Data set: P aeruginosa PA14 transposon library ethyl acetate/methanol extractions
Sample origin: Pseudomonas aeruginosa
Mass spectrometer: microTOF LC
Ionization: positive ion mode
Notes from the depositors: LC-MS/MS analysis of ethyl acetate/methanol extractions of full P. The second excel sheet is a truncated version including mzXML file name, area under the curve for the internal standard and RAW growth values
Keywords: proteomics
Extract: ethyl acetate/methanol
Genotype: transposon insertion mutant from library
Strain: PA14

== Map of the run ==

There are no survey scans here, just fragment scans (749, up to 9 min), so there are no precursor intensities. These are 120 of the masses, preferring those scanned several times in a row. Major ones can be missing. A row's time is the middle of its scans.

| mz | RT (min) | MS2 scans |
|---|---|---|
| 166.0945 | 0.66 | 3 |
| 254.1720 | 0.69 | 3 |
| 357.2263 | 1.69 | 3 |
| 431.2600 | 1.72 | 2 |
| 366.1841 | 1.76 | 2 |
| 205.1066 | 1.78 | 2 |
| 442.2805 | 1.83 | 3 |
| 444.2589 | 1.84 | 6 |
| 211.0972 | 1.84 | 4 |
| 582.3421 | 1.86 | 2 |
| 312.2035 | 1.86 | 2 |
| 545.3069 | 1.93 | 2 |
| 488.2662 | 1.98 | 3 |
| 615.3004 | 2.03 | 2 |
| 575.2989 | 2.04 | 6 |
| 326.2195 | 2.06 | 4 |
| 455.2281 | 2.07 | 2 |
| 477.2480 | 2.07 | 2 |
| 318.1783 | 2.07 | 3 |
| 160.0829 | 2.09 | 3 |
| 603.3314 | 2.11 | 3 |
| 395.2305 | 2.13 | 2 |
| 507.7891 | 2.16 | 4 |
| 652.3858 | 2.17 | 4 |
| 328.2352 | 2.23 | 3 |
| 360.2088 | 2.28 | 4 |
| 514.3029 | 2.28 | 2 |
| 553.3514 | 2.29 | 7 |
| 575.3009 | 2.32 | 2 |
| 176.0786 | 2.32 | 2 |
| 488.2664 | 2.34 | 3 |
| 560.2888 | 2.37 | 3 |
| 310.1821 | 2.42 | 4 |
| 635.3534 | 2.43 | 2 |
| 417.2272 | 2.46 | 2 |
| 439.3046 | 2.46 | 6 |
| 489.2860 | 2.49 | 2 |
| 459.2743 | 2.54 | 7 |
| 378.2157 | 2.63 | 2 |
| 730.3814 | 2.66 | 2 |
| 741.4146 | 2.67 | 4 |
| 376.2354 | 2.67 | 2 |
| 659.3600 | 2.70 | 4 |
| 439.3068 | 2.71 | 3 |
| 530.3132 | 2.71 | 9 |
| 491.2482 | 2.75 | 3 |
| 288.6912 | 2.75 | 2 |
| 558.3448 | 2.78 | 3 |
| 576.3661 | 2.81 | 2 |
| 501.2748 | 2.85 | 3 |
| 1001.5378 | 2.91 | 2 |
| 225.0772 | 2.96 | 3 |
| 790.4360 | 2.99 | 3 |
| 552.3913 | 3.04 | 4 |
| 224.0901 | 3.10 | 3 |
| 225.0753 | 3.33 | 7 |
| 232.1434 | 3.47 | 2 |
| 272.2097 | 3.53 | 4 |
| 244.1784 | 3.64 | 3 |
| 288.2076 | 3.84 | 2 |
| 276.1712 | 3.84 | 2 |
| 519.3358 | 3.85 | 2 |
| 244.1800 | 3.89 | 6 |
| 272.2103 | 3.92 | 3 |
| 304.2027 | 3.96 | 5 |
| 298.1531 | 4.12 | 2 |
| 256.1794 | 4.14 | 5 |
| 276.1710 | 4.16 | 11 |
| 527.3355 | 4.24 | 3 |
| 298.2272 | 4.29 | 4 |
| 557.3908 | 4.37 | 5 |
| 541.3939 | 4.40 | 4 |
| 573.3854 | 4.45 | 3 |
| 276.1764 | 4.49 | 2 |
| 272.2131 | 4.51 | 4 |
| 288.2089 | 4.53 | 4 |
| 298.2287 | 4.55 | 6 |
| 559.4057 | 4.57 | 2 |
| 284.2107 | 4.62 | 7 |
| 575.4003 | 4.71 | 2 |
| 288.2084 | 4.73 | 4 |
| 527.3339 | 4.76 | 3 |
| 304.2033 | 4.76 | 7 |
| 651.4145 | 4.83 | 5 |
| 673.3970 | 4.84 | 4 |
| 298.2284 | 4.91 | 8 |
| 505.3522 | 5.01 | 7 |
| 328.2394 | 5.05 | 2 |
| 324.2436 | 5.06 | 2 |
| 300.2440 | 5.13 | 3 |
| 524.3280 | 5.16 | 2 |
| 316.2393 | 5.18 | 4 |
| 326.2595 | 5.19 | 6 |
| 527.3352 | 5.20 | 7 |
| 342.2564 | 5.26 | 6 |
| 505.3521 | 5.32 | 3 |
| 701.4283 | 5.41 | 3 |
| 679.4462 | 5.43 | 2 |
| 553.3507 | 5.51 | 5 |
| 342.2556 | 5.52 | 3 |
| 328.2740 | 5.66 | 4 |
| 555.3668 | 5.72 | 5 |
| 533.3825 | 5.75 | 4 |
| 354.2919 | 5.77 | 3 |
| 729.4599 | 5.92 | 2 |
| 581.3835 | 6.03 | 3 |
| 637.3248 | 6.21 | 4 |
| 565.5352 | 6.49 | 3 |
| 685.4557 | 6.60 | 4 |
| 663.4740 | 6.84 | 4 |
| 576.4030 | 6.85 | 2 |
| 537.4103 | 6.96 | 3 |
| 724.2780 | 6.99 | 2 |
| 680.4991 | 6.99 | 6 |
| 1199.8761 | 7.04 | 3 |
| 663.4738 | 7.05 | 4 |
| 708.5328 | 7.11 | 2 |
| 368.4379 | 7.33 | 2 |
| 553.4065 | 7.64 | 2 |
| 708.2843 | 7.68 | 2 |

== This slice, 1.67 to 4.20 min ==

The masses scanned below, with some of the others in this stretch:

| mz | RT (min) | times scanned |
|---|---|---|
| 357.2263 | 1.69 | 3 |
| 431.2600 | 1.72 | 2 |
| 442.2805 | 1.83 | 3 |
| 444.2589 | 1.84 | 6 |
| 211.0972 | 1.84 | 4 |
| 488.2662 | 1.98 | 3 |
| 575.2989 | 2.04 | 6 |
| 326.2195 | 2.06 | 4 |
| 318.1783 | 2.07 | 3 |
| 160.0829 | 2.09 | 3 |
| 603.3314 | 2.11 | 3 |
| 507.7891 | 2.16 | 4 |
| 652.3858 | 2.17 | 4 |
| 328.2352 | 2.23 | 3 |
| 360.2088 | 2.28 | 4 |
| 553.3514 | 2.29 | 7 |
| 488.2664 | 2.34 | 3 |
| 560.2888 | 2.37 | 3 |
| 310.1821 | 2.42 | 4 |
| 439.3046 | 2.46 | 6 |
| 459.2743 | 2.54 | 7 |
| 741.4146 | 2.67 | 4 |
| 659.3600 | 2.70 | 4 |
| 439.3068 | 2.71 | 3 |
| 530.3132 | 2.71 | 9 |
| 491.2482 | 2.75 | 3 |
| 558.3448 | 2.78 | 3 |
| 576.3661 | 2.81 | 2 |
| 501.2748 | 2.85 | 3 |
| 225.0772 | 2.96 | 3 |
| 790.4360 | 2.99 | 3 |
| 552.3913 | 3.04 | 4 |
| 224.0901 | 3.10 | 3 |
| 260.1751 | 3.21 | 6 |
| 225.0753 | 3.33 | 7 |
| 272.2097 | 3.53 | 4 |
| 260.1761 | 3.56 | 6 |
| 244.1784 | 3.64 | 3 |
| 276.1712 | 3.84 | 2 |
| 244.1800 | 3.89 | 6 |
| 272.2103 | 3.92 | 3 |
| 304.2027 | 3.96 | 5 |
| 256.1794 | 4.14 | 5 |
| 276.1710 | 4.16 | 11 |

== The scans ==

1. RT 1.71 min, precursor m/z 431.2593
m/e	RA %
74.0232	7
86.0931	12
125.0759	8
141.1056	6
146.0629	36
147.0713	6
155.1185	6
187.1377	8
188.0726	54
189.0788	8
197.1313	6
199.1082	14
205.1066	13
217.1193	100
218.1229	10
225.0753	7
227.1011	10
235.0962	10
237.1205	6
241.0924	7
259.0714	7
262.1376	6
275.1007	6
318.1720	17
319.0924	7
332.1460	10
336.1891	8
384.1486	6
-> Tentative composition C24H35N2O5+. A better scan would help confirm this. Estimated probability 0.75.
Fragment ions: 74.0232 C2H4NO2+ | 155.1185 C8H15N2O+ | 188.0726 C11H10NO2+ | 197.1313 C15H17+ | 199.1082 C9H15N2O3+ | 205.1066 C9H17O5+ | 217.1193 C9H17N2O4+ | 225.0753 C11H13O5+ | 227.1011 C10H15N2O4+ | 235.0962 C13H15O4+ | 237.1205 C12H17N2O3+ | 259.0714 C13H11N2O4+ | 275.1007 C14H15N2O4+ | 318.1720 C18H24NO4+ | 332.1460 C18H22NO5+ (C6H13N lost)

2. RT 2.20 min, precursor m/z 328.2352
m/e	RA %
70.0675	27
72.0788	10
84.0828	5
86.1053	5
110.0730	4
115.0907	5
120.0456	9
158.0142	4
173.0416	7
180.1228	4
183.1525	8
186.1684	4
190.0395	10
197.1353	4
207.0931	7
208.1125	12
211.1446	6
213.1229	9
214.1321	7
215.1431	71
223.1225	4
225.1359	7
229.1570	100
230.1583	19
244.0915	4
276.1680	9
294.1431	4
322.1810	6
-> Tentative composition C14H34NO7+. This spectrum alone may not be enough to confirm it. Some main peaks are unassigned, so the spectrum may be mixed.

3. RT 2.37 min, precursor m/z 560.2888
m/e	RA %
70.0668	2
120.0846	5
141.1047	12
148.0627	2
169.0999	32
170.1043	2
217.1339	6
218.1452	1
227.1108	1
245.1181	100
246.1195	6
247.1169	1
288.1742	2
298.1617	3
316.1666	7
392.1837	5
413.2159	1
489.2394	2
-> Tentative composition C24H42N5O10+. A better scan would help confirm this. Estimated probability 0.54.
Fragment ions: 169.0999 C13H13+ | 217.1339 C13H17N2O+ | 245.1181 C15H17O3+

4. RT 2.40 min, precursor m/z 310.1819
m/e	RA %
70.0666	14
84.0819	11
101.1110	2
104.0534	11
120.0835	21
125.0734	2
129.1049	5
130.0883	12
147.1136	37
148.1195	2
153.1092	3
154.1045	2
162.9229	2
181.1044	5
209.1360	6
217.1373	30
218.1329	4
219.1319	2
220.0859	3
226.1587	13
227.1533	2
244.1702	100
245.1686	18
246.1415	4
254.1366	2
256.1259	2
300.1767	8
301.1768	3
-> Tentative composition C20H24NO2+. This spectrum alone may not be enough to confirm it. Estimated probability 0.53.
Fragment ions: 70.0666 C4H8N+ | 84.0819 C5H10N+ | 226.1587 C16H20N+ (C4H4O2 lost) | 244.1702 C16H22NO+ (C4H2O lost)

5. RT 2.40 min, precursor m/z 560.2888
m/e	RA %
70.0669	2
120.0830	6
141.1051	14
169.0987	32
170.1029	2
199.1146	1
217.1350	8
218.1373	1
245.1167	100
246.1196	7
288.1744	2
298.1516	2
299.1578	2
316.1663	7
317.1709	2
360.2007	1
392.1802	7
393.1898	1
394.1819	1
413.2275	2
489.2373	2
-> Tentative composition C24H42N5O10+. A better scan would help confirm this. Estimated probability 0.68.
Candidates for C24H41N5O10 [M+H]+, with the chance of each: 8% CCC(C)C(NC(=O)C(CCC(=O)O)NC(=O)C(N)C(C)O)C(=O)N1CCCC1C(=O)NC(C(=O)O)C(C)O (in silico) | 5% CC(C)CC(NC(=O)C(CCC(=O)O)NC(=O)C(N)C(C)O)C(=O)N1CCCC1C(=O)NC(C(=O)O)C(C)O (in silico) | 87% other
Fragment ions: 169.0987 C8H13N2O2+ | 217.1350 C13H17N2O+ | 245.1167 C15H17O3+ | 392.1802 C14H26N5O8+

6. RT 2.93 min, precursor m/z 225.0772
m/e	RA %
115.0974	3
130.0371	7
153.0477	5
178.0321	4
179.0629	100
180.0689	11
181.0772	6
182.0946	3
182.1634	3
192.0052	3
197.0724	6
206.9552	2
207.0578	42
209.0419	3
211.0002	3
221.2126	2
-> Tentative composition C12H9N4O+. Some main peaks are unassigned, so the spectrum may be mixed.

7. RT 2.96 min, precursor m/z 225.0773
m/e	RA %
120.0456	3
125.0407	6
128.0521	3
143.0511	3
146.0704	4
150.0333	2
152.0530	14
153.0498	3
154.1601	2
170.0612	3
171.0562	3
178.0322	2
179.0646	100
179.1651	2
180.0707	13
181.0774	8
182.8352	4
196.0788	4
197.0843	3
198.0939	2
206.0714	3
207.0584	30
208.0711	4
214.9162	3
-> Tentative composition C12H9N4O+. Some main peaks are unassigned, so the spectrum may be mixed.

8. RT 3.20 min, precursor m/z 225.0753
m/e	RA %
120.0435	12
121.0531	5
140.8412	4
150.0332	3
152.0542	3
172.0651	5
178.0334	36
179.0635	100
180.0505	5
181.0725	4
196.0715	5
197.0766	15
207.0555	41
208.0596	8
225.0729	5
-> Tentative composition C11H13O5+. A better scan would help confirm this. Some main peaks are unassigned, so the spectrum may be mixed.

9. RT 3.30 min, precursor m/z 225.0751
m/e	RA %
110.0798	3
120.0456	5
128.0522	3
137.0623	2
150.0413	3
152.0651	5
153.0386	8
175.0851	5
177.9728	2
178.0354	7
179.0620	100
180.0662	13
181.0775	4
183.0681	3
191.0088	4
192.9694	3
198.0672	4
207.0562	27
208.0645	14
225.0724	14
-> Tentative composition C11H13O5+. A better scan would help confirm this. Some main peaks are unassigned, so the spectrum may be mixed.

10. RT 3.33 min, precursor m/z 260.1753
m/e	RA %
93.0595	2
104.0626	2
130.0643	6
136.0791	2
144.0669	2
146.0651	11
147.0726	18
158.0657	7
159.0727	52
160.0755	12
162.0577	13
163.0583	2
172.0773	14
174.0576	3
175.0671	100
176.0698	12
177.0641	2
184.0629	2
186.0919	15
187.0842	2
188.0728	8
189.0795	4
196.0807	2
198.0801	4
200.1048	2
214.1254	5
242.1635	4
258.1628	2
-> Reads as calcium adduct ion (CaC15H26N+). Estimated probability 0.82.

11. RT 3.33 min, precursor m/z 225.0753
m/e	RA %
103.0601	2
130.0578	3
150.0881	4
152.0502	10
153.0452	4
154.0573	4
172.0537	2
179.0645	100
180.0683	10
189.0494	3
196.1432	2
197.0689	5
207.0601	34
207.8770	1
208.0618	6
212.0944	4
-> Tentative composition C12H9N4O+. Some main peaks are unassigned, so the spectrum may be mixed.

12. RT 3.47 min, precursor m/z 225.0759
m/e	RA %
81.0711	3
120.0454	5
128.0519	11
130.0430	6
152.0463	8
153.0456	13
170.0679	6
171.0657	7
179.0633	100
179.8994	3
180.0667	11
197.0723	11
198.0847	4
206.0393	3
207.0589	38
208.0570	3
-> Tentative composition C12H9N4O+. Some main peaks are unassigned, so the spectrum may be mixed.

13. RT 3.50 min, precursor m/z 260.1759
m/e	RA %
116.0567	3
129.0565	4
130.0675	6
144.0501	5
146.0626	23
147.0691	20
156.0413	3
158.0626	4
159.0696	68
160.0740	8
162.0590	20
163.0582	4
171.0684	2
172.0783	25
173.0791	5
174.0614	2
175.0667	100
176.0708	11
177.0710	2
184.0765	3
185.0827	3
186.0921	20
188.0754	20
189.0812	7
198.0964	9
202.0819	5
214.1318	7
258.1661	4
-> Reads as calcium adduct ion (CaC15H26N+). Estimated probability 0.82.

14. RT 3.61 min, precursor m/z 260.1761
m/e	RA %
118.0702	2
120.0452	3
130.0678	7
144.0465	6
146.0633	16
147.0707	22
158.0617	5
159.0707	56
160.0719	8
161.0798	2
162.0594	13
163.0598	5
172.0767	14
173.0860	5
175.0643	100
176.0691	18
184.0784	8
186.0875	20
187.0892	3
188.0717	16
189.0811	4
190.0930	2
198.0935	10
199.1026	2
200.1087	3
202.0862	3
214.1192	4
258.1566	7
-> Reads as calcium adduct ion (CaC15H26N+). Estimated probability 0.82.

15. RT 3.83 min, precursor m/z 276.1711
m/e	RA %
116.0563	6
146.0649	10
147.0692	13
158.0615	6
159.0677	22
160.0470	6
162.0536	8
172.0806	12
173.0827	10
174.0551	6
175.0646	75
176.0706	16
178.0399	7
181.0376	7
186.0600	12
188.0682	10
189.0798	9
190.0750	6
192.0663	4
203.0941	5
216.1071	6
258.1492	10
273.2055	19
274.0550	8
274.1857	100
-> Tentative composition C15H22N3O2+. This spectrum alone may not be enough to confirm it.

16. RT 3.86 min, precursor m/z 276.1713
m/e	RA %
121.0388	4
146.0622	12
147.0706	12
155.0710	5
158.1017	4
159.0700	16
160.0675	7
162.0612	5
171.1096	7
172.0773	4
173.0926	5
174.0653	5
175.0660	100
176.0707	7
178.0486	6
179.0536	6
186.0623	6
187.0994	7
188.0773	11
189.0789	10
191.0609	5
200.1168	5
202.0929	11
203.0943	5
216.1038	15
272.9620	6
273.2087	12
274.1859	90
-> Tentative composition C15H22N3O2+. This spectrum alone may not be enough to confirm it. Some main peaks are unassigned, so the spectrum may be mixed.

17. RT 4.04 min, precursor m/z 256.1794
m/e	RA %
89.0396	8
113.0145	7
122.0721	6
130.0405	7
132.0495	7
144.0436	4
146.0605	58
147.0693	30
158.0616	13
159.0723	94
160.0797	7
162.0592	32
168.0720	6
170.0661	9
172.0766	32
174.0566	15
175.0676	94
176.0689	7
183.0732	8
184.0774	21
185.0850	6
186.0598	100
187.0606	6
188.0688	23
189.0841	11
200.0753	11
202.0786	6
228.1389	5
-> Reads as calcium adduct ion (CaC12H28N2O+). A better scan would help confirm this. Estimated probability 0.69.

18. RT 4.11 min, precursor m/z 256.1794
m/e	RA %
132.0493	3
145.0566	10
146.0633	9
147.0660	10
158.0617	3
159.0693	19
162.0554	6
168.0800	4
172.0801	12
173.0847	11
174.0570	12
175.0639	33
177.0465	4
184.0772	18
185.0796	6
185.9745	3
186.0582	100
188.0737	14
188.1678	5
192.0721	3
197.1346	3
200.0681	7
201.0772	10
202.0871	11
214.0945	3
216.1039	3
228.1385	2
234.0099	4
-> Reads as calcium adduct ion (CaC12H28N2O+). A better scan would help confirm this. Estimated probability 0.78.

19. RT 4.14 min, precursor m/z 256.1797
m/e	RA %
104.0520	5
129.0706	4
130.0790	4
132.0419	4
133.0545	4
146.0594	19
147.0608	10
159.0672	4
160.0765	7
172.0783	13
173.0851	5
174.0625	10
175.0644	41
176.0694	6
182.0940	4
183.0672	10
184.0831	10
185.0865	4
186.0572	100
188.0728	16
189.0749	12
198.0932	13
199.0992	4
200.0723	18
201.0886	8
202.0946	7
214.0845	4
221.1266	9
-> Reads as calcium adduct ion (CaC12H28N2O+). Estimated probability 0.80.

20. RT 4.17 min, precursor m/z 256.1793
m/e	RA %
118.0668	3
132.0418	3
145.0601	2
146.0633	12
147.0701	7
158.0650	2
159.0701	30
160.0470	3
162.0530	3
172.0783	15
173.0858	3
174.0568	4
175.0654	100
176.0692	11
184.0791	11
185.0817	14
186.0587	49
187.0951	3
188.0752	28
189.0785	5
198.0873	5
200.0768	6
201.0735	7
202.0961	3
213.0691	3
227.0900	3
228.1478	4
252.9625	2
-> Reads as calcium adduct ion (CaC12H28N2O+). A better scan would help confirm this. Estimated probability 0.78.

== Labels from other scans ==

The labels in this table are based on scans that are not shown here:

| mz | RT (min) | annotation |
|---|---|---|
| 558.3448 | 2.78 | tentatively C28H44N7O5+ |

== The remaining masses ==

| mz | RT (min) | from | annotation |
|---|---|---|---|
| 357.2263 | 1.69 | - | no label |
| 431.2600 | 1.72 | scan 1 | tentatively C24H35N2O5+ |
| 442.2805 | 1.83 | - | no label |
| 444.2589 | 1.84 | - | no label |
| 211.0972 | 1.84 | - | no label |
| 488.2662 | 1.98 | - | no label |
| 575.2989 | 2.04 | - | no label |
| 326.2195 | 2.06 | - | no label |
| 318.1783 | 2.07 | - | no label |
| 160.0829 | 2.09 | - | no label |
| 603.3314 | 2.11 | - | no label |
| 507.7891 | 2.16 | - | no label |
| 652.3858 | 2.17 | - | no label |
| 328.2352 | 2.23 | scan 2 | tentatively C14H34NO7+ (the spectrum may be mixed) |
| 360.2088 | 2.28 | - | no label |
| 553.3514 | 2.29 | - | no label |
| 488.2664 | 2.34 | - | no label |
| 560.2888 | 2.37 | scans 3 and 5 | tentatively C24H42N5O10+ |
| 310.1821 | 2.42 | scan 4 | tentatively C20H24NO2+ |
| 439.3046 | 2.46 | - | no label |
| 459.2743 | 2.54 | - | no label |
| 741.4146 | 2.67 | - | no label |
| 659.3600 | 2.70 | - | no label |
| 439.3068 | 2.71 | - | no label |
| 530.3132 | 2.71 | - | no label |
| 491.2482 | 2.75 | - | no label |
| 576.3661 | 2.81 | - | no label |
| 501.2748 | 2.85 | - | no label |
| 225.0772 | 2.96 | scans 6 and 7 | tentatively C12H9N4O+ (the spectrum may be mixed) |
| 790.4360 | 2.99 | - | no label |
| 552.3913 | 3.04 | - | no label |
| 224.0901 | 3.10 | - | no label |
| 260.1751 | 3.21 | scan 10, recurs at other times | probably a calcium adduct ion (perhaps background, or a peak's tail) |
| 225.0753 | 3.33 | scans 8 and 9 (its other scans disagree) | tentatively C11H13O5+ (the spectrum may be mixed) |
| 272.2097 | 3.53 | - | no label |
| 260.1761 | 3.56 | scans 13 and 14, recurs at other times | probably a calcium adduct ion (perhaps background, or a peak's tail) |
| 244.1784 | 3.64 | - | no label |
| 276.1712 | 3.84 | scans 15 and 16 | tentatively C15H22N3O2+ |
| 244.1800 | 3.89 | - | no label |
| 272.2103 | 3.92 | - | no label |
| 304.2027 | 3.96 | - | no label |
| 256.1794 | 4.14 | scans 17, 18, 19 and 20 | probably a calcium adduct ion |
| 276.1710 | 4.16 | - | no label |